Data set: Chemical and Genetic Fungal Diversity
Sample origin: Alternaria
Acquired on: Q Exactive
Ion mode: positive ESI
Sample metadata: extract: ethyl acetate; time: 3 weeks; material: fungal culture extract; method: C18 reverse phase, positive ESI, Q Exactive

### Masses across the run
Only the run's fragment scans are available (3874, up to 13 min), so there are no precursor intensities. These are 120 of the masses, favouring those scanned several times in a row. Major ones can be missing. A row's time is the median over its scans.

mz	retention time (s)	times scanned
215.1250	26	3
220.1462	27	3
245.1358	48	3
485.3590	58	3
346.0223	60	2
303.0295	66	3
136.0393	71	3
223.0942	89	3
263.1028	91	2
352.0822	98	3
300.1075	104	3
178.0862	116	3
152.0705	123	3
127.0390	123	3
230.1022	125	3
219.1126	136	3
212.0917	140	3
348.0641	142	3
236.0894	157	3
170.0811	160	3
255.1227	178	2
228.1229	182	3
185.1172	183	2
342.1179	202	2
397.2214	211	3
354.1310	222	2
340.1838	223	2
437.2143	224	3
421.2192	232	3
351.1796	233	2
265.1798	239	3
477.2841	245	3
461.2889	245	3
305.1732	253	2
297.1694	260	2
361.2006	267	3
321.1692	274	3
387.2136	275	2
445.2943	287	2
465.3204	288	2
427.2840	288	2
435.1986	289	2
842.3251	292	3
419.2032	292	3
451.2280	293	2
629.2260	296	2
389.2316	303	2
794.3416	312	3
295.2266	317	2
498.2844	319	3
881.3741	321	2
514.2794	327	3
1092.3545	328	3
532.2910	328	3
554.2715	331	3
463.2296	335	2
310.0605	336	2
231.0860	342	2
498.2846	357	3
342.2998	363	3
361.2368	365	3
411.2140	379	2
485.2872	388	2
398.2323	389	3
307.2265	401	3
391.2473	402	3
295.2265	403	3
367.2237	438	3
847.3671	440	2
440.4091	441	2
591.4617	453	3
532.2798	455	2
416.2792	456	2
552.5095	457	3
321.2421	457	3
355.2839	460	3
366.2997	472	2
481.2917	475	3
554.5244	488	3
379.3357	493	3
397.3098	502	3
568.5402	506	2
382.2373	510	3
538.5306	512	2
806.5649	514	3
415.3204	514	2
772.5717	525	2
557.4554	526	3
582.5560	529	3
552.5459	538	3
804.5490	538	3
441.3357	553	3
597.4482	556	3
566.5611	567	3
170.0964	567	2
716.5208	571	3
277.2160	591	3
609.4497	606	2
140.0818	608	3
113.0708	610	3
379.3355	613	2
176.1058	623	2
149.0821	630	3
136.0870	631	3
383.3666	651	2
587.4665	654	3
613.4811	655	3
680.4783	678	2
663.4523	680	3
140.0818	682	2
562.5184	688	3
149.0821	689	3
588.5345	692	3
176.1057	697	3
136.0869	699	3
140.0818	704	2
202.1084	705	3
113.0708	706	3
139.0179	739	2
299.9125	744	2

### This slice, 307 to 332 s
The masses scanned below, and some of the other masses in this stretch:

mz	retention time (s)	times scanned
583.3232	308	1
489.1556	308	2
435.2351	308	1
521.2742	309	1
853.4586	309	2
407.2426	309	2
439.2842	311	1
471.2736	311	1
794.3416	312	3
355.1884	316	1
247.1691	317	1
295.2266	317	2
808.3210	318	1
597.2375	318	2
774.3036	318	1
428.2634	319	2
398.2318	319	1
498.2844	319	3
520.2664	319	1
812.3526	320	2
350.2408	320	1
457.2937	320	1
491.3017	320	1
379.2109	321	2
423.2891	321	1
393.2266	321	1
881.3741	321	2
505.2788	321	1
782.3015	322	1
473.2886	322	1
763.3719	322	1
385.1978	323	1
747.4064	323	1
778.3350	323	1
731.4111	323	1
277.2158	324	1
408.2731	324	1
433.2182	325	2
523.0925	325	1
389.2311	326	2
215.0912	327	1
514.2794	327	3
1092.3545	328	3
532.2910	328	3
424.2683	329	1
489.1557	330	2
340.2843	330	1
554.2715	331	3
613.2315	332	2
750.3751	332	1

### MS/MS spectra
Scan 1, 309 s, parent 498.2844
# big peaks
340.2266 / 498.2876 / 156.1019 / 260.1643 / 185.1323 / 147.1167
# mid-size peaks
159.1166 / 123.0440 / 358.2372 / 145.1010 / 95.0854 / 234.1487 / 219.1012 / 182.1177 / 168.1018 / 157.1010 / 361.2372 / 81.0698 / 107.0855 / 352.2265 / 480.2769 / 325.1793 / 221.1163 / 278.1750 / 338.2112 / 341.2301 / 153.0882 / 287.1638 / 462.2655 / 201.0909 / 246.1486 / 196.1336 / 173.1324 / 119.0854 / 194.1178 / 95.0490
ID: Composition C29H40NO6+; not identified further.
Fragment ions: 81.0698 C6H9+; 95.0490 C6H7O+; 95.0854 C7H11+; 107.0855 C8H11+; 119.0854 C9H11+; 123.0440 C7H7O2+; 145.1010 C11H13+; 147.1167 C11H15+; 156.1019 C8H14NO2+; 157.1010 C12H13+; 159.1166 C12H15+; 168.1018 C9H14NO2+; 173.1324 C13H17+; 182.1177 C10H16NO2+; 185.1323 C14H17+; 194.1178 C11H16NO2+; 196.1336 C11H18NO2+; 201.0909 C13H13O2+; 219.1012 C13H15O3+; 221.1163 C13H17O3+; 234.1487 C14H20NO2+; 246.1486 C15H20NO2+; 260.1643 C16H22NO2+; 278.1750 C16H24NO3+; 287.1638 C18H23O3+; 325.1793 C21H25O3+; 338.2112 C22H28NO2+; 340.2266 C22H30NO2+; 352.2265 C23H30NO2+; 358.2372 C22H32NO3+; 361.2372 C22H33O4+; 498.2876 C29H40NO6+ precursor

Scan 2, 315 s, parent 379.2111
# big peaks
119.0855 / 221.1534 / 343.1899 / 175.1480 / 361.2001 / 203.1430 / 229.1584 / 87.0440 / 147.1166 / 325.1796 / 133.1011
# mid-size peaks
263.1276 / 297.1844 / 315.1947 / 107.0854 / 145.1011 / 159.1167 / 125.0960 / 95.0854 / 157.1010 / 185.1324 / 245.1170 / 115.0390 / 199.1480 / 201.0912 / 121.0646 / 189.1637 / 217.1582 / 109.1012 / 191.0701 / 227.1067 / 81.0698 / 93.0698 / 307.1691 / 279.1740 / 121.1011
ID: Composition C21H31O6+; not identified further.
Fragment ions: 81.0698 C6H9+; 87.0440 C4H7O2+; 93.0698 C7H9+; 95.0854 C7H11+; 107.0854 C8H11+; 109.1012 C8H13+; 115.0390 C5H7O3+; 119.0855 C9H11+; 121.0646 C8H9O+; 125.0960 C8H13O+; 145.1011 C11H13+; 147.1166 C11H15+; 157.1010 C12H13+; 159.1167 C12H15+; 175.1480 C13H19+; 185.1324 C14H17+; 189.1637 C14H21+; 191.0701 C11H11O3+; 199.1480 C15H19+; 201.0912 C13H13O2+; 203.1430 C14H19O+; 217.1582 C15H21O+; 221.1534 C14H21O2+; 229.1584 C16H21O+; 245.1170 C15H17O3+; 263.1276 C15H19O4+; 279.1740 C20H23O+; 297.1844 C20H25O2+; 307.1691 C21H23O2+; 315.1947 C20H27O3+ (CH2O2 + H2O lost); 325.1796 C21H25O3+ (3 H2O lost); 343.1899 C21H27O4+ (2 H2O lost); 361.2001 C21H29O5+ (H2O lost)

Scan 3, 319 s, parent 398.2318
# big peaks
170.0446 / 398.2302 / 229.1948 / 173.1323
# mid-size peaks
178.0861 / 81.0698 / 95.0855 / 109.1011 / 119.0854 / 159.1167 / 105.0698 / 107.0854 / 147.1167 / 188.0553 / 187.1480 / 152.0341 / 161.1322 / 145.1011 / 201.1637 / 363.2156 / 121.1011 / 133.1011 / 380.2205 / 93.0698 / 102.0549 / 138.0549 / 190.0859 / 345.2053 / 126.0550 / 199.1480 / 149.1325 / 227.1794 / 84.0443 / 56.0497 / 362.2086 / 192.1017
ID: Composition C24H32NO4+; not identified further.
Fragment ions: 56.0497 C3H6N+; 81.0698 C6H9+; 84.0443 C4H6NO+; 93.0698 C7H9+; 95.0855 C7H11+; 102.0549 C4H8NO2+; 105.0698 C8H9+; 107.0854 C8H11+; 109.1011 C8H13+; 119.0854 C9H11+; 126.0550 C6H8NO2+; 138.0549 C7H8NO2+; 145.1011 C11H13+; 147.1167 C11H15+; 149.1325 C11H17+; 152.0341 C7H6NO3+; 159.1167 C12H15+; 161.1322 C12H17+; 170.0446 C7H8NO4+; 173.1323 C13H17+; 178.0861 C10H12NO2+; 187.1480 C14H19+; 190.0859 C11H12NO2+; 192.1017 C11H14NO2+; 199.1480 C15H19+; 201.1637 C15H21+; 227.1794 C17H23+; 229.1948 C17H25+; 345.2053 C21H29O4+ (C3H3N lost); 398.2302 C24H32NO4+ precursor

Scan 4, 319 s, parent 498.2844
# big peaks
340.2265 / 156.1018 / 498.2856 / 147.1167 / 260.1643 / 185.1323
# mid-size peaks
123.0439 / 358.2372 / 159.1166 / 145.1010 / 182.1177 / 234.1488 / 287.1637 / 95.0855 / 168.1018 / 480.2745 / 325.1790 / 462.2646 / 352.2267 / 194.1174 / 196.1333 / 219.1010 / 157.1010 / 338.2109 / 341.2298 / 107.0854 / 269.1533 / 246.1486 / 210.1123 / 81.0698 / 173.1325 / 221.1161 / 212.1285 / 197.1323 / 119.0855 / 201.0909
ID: Composition C29H40NO6+; not identified further.
Fragment ions: 81.0698 C6H9+; 95.0855 C7H11+; 107.0854 C8H11+; 119.0855 C9H11+; 123.0439 C7H7O2+; 145.1010 C11H13+; 147.1167 C11H15+; 156.1018 C8H14NO2+; 157.1010 C12H13+; 159.1166 C12H15+; 168.1018 C9H14NO2+; 173.1325 C13H17+; 182.1177 C10H16NO2+; 185.1323 C14H17+; 194.1174 C11H16NO2+; 196.1333 C11H18NO2+; 197.1323 C15H17+; 201.0909 C13H13O2+; 210.1123 C11H16NO3+; 212.1285 C11H18NO3+; 219.1010 C13H15O3+; 234.1488 C14H20NO2+; 246.1486 C15H20NO2+; 260.1643 C16H22NO2+; 269.1533 C18H21O2+; 287.1637 C18H23O3+; 325.1790 C21H25O3+; 338.2109 C22H28NO2+; 340.2265 C22H30NO2+; 352.2267 C23H30NO2+; 358.2372 C22H32NO3+; 462.2646 C29H36NO4+ (2 H2O lost); 480.2745 C29H38NO5+ (H2O lost); 498.2856 C29H40NO6+ precursor

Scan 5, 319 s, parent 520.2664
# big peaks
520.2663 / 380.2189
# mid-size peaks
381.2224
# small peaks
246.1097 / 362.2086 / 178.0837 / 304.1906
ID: C29H39NNaO6+; most likely C29H39NO6 as [M+Na]+. No structure assigned.
Fragment ions: 380.2189 C22H31NNaO3+; 520.2663 C29H39NNaO6+ precursor

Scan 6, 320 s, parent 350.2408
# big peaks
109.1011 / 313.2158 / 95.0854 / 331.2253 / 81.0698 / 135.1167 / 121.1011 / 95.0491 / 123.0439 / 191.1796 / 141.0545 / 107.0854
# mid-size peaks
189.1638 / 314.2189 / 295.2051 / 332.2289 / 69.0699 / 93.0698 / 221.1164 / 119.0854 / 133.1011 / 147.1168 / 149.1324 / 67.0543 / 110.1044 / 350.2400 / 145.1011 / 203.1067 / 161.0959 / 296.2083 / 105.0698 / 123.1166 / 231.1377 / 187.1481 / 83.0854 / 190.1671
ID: Ion formula probably C21H33O4+. The selected precursor is its M+1 isotope peak.

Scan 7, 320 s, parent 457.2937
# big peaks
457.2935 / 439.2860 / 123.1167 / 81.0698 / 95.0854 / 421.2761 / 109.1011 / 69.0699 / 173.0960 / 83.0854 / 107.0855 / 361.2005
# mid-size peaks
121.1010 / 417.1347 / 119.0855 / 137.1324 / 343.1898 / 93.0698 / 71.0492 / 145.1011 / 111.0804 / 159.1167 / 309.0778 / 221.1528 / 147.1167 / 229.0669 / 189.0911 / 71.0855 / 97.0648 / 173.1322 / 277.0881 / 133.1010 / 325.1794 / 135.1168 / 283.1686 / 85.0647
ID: Ion formula probably C28H41O5+.
Fragment ions: 69.0699 C5H9+; 71.0492 C4H7O+; 71.0855 C5H11+; 81.0698 C6H9+; 83.0854 C6H11+; 85.0647 C5H9O+; 93.0698 C7H9+; 95.0854 C7H11+; 97.0648 C6H9O+; 107.0855 C8H11+; 109.1011 C8H13+; 111.0804 C7H11O+; 119.0855 C9H11+; 123.1167 C9H15+; 135.1168 C10H15+; 137.1324 C10H17+; 145.1011 C11H13+; 147.1167 C11H15+; 159.1167 C12H15+; 173.0960 C12H13O+; 173.1322 C13H17+; 189.0911 C12H13O2+; 221.1528 C14H21O2+; 283.1686 C19H23O2+; 325.1794 C21H25O3+; 343.1898 C21H27O4+; 361.2005 C21H29O5+ (C7H12 lost); 457.2935 C28H41O5+ precursor

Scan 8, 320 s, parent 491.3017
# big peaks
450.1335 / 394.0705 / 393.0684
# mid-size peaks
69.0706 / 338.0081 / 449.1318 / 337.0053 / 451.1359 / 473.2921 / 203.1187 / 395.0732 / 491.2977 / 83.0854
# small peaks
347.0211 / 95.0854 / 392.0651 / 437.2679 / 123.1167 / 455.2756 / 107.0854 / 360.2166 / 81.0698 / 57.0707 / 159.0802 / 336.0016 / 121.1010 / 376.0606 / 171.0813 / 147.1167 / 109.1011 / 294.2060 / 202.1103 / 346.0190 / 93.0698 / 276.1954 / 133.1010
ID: Ion formula probably C28H43O7+. This scan alone may not settle the call. Some main peaks are unassigned, so the spectrum may be mixed.

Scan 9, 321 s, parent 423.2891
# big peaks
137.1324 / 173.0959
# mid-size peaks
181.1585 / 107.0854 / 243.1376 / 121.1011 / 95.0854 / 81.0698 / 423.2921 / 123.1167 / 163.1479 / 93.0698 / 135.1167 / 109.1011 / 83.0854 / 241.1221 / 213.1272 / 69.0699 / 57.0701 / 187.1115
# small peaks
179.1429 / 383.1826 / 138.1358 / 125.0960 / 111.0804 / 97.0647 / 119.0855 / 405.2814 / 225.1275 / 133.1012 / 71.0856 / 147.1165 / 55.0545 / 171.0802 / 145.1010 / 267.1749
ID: Ion formula probably C28H39O3+.
Fragment ions: 57.0701 C4H9+; 69.0699 C5H9+; 81.0698 C6H9+; 83.0854 C6H11+; 93.0698 C7H9+; 95.0854 C7H11+; 97.0647 C6H9O+; 107.0854 C8H11+; 109.1011 C8H13+; 111.0804 C7H11O+; 119.0855 C9H11+; 123.1167 C9H15+; 125.0960 C8H13O+; 135.1167 C10H15+; 137.1324 C10H17+; 163.1479 C12H19+; 173.0959 C12H13O+; 179.1429 C12H19O+; 181.1585 C12H21O+; 187.1115 C13H15O+; 213.1272 C15H17O+; 225.1275 C16H17O+; 241.1221 C16H17O2+; 243.1376 C16H19O2+; 423.2921 C28H39O3+ precursor

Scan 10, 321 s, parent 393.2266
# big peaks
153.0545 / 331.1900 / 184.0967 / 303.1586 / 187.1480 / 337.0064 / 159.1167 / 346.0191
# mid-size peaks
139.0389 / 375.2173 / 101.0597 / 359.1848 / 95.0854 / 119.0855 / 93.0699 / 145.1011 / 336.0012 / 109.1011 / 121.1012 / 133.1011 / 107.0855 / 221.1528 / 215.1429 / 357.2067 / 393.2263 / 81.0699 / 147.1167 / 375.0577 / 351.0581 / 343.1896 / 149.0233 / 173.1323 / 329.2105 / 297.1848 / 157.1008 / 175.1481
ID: C22H33O6+; most likely C22H32O6 as [M+H]+. No structure assigned.
Fragment ions: 81.0699 C6H9+; 93.0699 C7H9+; 95.0854 C7H11+; 101.0597 C5H9O2+; 107.0855 C8H11+; 109.1011 C8H13+; 119.0855 C9H11+; 139.0389 C7H7O3+; 145.1011 C11H13+; 147.1167 C11H15+; 149.0233 C8H5O3+; 153.0545 C8H9O3+; 157.1008 C12H13+; 159.1167 C12H15+; 173.1323 C13H17+; 175.1481 C13H19+; 187.1480 C14H19+; 215.1429 C15H19O+; 221.1528 C14H21O2+; 297.1848 C20H25O2+; 303.1586 C18H23O4+ (C4H10O2 lost); 329.2105 C21H29O3+ (CH2O2 + H2O lost); 331.1900 C20H27O4+ (C2H6O2 lost); 343.1896 C21H27O4+; 357.2067 C22H29O4+ (2 H2O lost); 359.1848 C21H27O5+; 375.2173 C22H31O5+ (H2O lost); 393.2263 C22H33O6+ precursor

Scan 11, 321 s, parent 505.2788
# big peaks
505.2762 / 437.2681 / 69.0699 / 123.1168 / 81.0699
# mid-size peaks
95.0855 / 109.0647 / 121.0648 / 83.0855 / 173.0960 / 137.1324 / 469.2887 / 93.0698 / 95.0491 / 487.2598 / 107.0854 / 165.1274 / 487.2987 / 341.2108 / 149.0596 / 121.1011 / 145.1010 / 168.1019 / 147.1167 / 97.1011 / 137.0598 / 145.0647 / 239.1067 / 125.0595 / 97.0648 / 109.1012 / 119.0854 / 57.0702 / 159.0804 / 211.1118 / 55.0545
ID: Candidate ion formulas, none certain: C28H41O8+ 0.61. If C28H41O8+: fragment formulas: 341.2108 C22H29O3+, 239.1067 C16H15O2+, 211.1118 C15H15O+, 173.0960 C12H13O+, 165.1274 C11H17O+, 159.0804 C11H11O+, 149.0596 C9H9O2+, 147.1167 C11H15+, 145.1010 C11H13+, 145.0647 C10H9O+, 137.1324 C10H17+, 137.0598 C8H9O2+, 125.0595 C7H9O2+, 123.1168 C9H15+, 121.0648 C8H9O+, 119.0854 C9H11+, 109.1012 C8H13+, 109.0647 C7H9O+, 107.0854 C8H11+, 97.1011 C7H13+, 97.0648 C6H9O+, 95.0855 C7H11+, 95.0491 C6H7O+, 93.0698 C7H9+, 83.0855 C6H11+, 81.0699 C6H9+, 69.0699 C5H9+, 57.0702 C4H9+, 55.0545 C4H7+. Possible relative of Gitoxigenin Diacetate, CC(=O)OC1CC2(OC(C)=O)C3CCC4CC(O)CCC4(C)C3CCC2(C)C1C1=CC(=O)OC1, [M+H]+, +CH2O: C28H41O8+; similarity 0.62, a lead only.

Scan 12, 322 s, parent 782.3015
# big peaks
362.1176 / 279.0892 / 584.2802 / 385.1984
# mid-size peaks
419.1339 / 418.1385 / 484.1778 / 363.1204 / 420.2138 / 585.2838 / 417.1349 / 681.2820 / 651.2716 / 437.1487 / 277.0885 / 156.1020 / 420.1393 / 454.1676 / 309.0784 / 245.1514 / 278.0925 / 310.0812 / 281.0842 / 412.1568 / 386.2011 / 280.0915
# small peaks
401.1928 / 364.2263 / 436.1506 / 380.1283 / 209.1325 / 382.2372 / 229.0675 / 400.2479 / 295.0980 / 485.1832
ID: By mass alone: 156.1020 C8H14NO2+.

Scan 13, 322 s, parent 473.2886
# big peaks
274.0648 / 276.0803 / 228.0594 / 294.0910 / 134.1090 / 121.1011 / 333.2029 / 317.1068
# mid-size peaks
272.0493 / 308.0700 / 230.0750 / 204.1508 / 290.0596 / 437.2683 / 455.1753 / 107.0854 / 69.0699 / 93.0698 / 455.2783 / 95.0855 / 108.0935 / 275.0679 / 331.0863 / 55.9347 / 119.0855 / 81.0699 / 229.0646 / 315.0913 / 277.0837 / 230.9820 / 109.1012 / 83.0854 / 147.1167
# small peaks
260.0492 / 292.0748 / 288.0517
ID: Composition C28H41O6+; not identified further. This scan alone may not settle the call. Some main peaks are unassigned, so the spectrum may be mixed.

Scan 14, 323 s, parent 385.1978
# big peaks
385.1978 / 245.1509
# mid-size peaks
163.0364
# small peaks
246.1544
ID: C21H30NaO5+; most likely C21H30O5 as [M+Na]+. No structure assigned.
Ranked candidates for C21H30O5 [M+Na]+: Talarolutin A, CC1CC(=O)C2=C(O1)OC1(C)CCC3C(C)(C)C(O)CC(=O)C3(C)C1C2 (6%); CC1CC(=O)C2=C(O1)OC1(C)CCC3(O)C(C)(C)CCC(=O)C3(C)C1C2 (4%); none of these (90%)
Fragment ions: 163.0364 C7H8NaO3+; 245.1509 C14H22NaO2+; 385.1978 C21H30NaO5+ precursor

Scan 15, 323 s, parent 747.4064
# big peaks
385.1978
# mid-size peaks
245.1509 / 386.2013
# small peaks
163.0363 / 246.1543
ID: Comes out with scan 14, and the two masses fit one molecule, C21H30O5, as [M+Na]+ there and [2M+Na]+ here. The ion is then C42H60NaO10+.
Fragment ions: 163.0363 C7H8NaO3+; 245.1509 C14H22NaO2+; 385.1978 C21H30NaO5+

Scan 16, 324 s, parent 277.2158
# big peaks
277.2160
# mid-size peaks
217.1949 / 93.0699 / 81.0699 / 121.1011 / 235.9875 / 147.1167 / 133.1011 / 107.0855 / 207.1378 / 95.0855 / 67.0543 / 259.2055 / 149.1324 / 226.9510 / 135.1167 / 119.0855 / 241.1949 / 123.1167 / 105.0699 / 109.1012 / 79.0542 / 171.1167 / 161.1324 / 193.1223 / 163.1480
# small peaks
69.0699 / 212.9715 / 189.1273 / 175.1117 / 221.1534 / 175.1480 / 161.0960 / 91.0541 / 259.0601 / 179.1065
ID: Composition C18H29O2+; not identified further. Class: Fatty Acyls.
Fragment ions: 67.0543 C5H7+; 69.0699 C5H9+; 79.0542 C6H7+; 81.0699 C6H9+; 91.0541 C7H7+; 93.0699 C7H9+; 95.0855 C7H11+; 105.0699 C8H9+; 107.0855 C8H11+; 109.1012 C8H13+; 119.0855 C9H11+; 123.1167 C9H15+; 135.1167 C10H15+; 147.1167 C11H15+; 149.1324 C11H17+; 161.0960 C11H13O+; 161.1324 C12H17+; 163.1480 C12H19+; 175.1117 C12H15O+; 175.1480 C13H19+; 179.1065 C11H15O2+ (C7H14 lost); 189.1273 C13H17O+ (C5H12O lost); 193.1223 C12H17O2+ (C6H12 lost); 207.1378 C13H19O2+ (C5H10 lost); 217.1949 C16H25+ (C2H4O2 lost); 221.1534 C14H21O2+ (C4H8 lost); 241.1949 C18H25+ (2 H2O lost); 259.2055 C18H27O+ (H2O lost); 277.2160 C18H29O2+ precursor

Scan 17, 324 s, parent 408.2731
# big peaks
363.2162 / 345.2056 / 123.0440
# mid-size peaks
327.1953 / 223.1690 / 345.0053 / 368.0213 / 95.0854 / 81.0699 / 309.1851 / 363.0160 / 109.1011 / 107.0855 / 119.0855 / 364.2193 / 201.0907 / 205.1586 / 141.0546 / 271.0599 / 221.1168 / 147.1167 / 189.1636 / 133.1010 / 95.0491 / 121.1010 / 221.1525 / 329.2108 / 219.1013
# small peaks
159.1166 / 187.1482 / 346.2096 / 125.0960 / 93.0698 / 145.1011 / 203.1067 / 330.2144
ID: Ion formula probably C23H38NO5+.
Fragment ions: 81.0699 C6H9+; 93.0698 C7H9+; 95.0491 C6H7O+; 95.0854 C7H11+; 107.0855 C8H11+; 109.1011 C8H13+; 119.0855 C9H11+; 123.0440 C7H7O2+; 125.0960 C8H13O+; 141.0546 C7H9O3+; 145.1011 C11H13+; 147.1167 C11H15+; 159.1166 C12H15+; 187.1482 C14H19+; 189.1636 C14H21+; 201.0907 C13H13O2+; 203.1067 C13H15O2+; 205.1586 C14H21O+; 219.1013 C13H15O3+; 221.1168 C13H17O3+; 221.1525 C14H21O2+; 223.1690 C14H23O2+; 309.1851 C21H25O2+; 327.1953 C21H27O3+; 329.2108 C21H29O3+; 345.2056 C21H29O4+; 363.2162 C21H31O5+ (C2H7N lost)

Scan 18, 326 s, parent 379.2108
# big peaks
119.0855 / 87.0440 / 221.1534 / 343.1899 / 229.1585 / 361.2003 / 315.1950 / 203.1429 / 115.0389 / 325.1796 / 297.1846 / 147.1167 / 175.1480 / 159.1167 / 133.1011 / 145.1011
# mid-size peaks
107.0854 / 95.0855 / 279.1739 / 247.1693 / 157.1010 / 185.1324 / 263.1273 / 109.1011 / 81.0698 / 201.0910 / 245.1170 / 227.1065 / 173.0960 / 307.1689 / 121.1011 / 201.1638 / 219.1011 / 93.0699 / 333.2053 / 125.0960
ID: Composition C21H31O6+; not identified further.
Fragment ions: 81.0698 C6H9+; 87.0440 C4H7O2+; 93.0699 C7H9+; 95.0855 C7H11+; 107.0854 C8H11+; 109.1011 C8H13+; 115.0389 C5H7O3+; 119.0855 C9H11+; 125.0960 C8H13O+; 145.1011 C11H13+; 147.1167 C11H15+; 157.1010 C12H13+; 159.1167 C12H15+; 173.0960 C12H13O+; 175.1480 C13H19+; 185.1324 C14H17+; 201.0910 C13H13O2+; 201.1638 C15H21+; 203.1429 C14H19O+; 219.1011 C13H15O3+; 221.1534 C14H21O2+; 229.1585 C16H21O+; 245.1170 C15H17O3+; 247.1693 C16H23O2+; 263.1273 C15H19O4+; 279.1739 C20H23O+; 297.1846 C20H25O2+; 307.1689 C21H23O2+; 315.1950 C20H27O3+ (CH2O2 + H2O lost); 325.1796 C21H25O3+ (3 H2O lost); 333.2053 C20H29O4+ (CH2O2 lost); 343.1899 C21H27O4+ (2 H2O lost); 361.2003 C21H29O5+ (H2O lost)

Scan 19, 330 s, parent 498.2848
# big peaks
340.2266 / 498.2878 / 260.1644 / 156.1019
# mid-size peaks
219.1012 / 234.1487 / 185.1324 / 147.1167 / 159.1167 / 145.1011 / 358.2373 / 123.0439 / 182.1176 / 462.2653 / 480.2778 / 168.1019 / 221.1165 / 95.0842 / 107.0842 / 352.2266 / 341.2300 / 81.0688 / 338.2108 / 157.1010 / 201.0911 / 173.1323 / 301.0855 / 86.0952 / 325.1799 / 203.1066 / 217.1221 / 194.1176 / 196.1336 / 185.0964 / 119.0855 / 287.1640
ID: Comes out with scan 5, and the two masses fit one molecule, C29H39NO6, as [M+Na]+ there and [M+H]+ here. The ion is then C29H40NO6+.
Fragment ions: 119.0855 C9H11+; 123.0439 C7H7O2+; 145.1011 C11H13+; 147.1167 C11H15+; 156.1019 C8H14NO2+; 157.1010 C12H13+; 159.1167 C12H15+; 168.1019 C9H14NO2+; 173.1323 C13H17+; 182.1176 C10H16NO2+; 185.0964 C13H13O+; 185.1324 C14H17+; 194.1176 C11H16NO2+; 196.1336 C11H18NO2+; 201.0911 C13H13O2+; 203.1066 C13H15O2+; 217.1221 C14H17O2+; 219.1012 C13H15O3+; 221.1165 C13H17O3+; 234.1487 C14H20NO2+; 260.1644 C16H22NO2+; 287.1640 C18H23O3+; 325.1799 C21H25O3+; 338.2108 C22H28NO2+; 340.2266 C22H30NO2+; 352.2266 C23H30NO2+; 358.2373 C22H32NO3+; 498.2878 C29H40NO6+ precursor

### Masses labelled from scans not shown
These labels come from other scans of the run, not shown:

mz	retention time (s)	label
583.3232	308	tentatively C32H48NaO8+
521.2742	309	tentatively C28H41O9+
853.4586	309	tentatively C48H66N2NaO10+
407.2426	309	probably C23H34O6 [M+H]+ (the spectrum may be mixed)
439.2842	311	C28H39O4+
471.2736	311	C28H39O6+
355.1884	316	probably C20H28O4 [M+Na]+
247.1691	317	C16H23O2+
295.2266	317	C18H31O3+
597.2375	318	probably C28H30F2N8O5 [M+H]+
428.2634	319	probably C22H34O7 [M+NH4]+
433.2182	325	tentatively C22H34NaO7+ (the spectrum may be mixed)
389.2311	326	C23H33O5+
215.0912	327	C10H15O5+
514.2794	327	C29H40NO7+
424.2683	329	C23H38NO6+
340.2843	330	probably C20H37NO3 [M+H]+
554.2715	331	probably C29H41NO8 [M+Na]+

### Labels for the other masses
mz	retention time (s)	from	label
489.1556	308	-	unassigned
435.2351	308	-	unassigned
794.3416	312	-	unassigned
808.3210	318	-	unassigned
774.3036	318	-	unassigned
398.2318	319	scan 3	C24H32NO4+
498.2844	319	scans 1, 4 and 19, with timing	probably [M+H]+ of the molecule that gives 520.2664 (C29H39NO6)
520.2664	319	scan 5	probably C29H39NO6 [M+Na]+
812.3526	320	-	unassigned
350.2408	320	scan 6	perhaps an isotope peak of C21H33O4+
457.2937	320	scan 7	tentatively C28H41O5+
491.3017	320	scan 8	tentatively C28H43O7+ (the spectrum may be mixed)
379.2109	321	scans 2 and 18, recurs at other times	C21H31O6+ (perhaps background, or a peak's tail)
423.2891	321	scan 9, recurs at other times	tentatively C28H39O3+ (perhaps background, or a peak's tail)
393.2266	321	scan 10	probably C22H32O6 [M+H]+
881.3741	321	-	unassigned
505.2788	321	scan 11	unassigned
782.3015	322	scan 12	unassigned
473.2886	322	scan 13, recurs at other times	probably C28H41O6+ (the spectrum may be mixed) (perhaps background, or a peak's tail)
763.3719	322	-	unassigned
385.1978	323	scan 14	probably C21H30O5 [M+Na]+
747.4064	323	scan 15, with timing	probably [2M+Na]+ of the molecule that gives 385.1978 (C21H30O5)
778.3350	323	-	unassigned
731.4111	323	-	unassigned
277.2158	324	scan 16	C18H29O2+
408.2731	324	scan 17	tentatively C23H38NO5+
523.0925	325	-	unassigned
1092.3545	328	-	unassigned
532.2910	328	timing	probably [M+H]+ of the molecule that gives 554.2715 (C29H41NO8)
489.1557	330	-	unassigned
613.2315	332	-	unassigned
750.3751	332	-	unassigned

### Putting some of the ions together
- At 319 s, 2 masses probably come from one molecule, C29H39NO6: 520.2664 [M+Na]+ and 498.2844 [M+H]+.
- At 323 s, 2 masses probably come from one molecule, C21H30O5: 385.1978 [M+Na]+ and 747.4064 [2M+Na]+.
- At 331 s, 2 masses probably come from one molecule, C29H41NO8: 554.2715 [M+Na]+ and 532.2910 [M+H]+.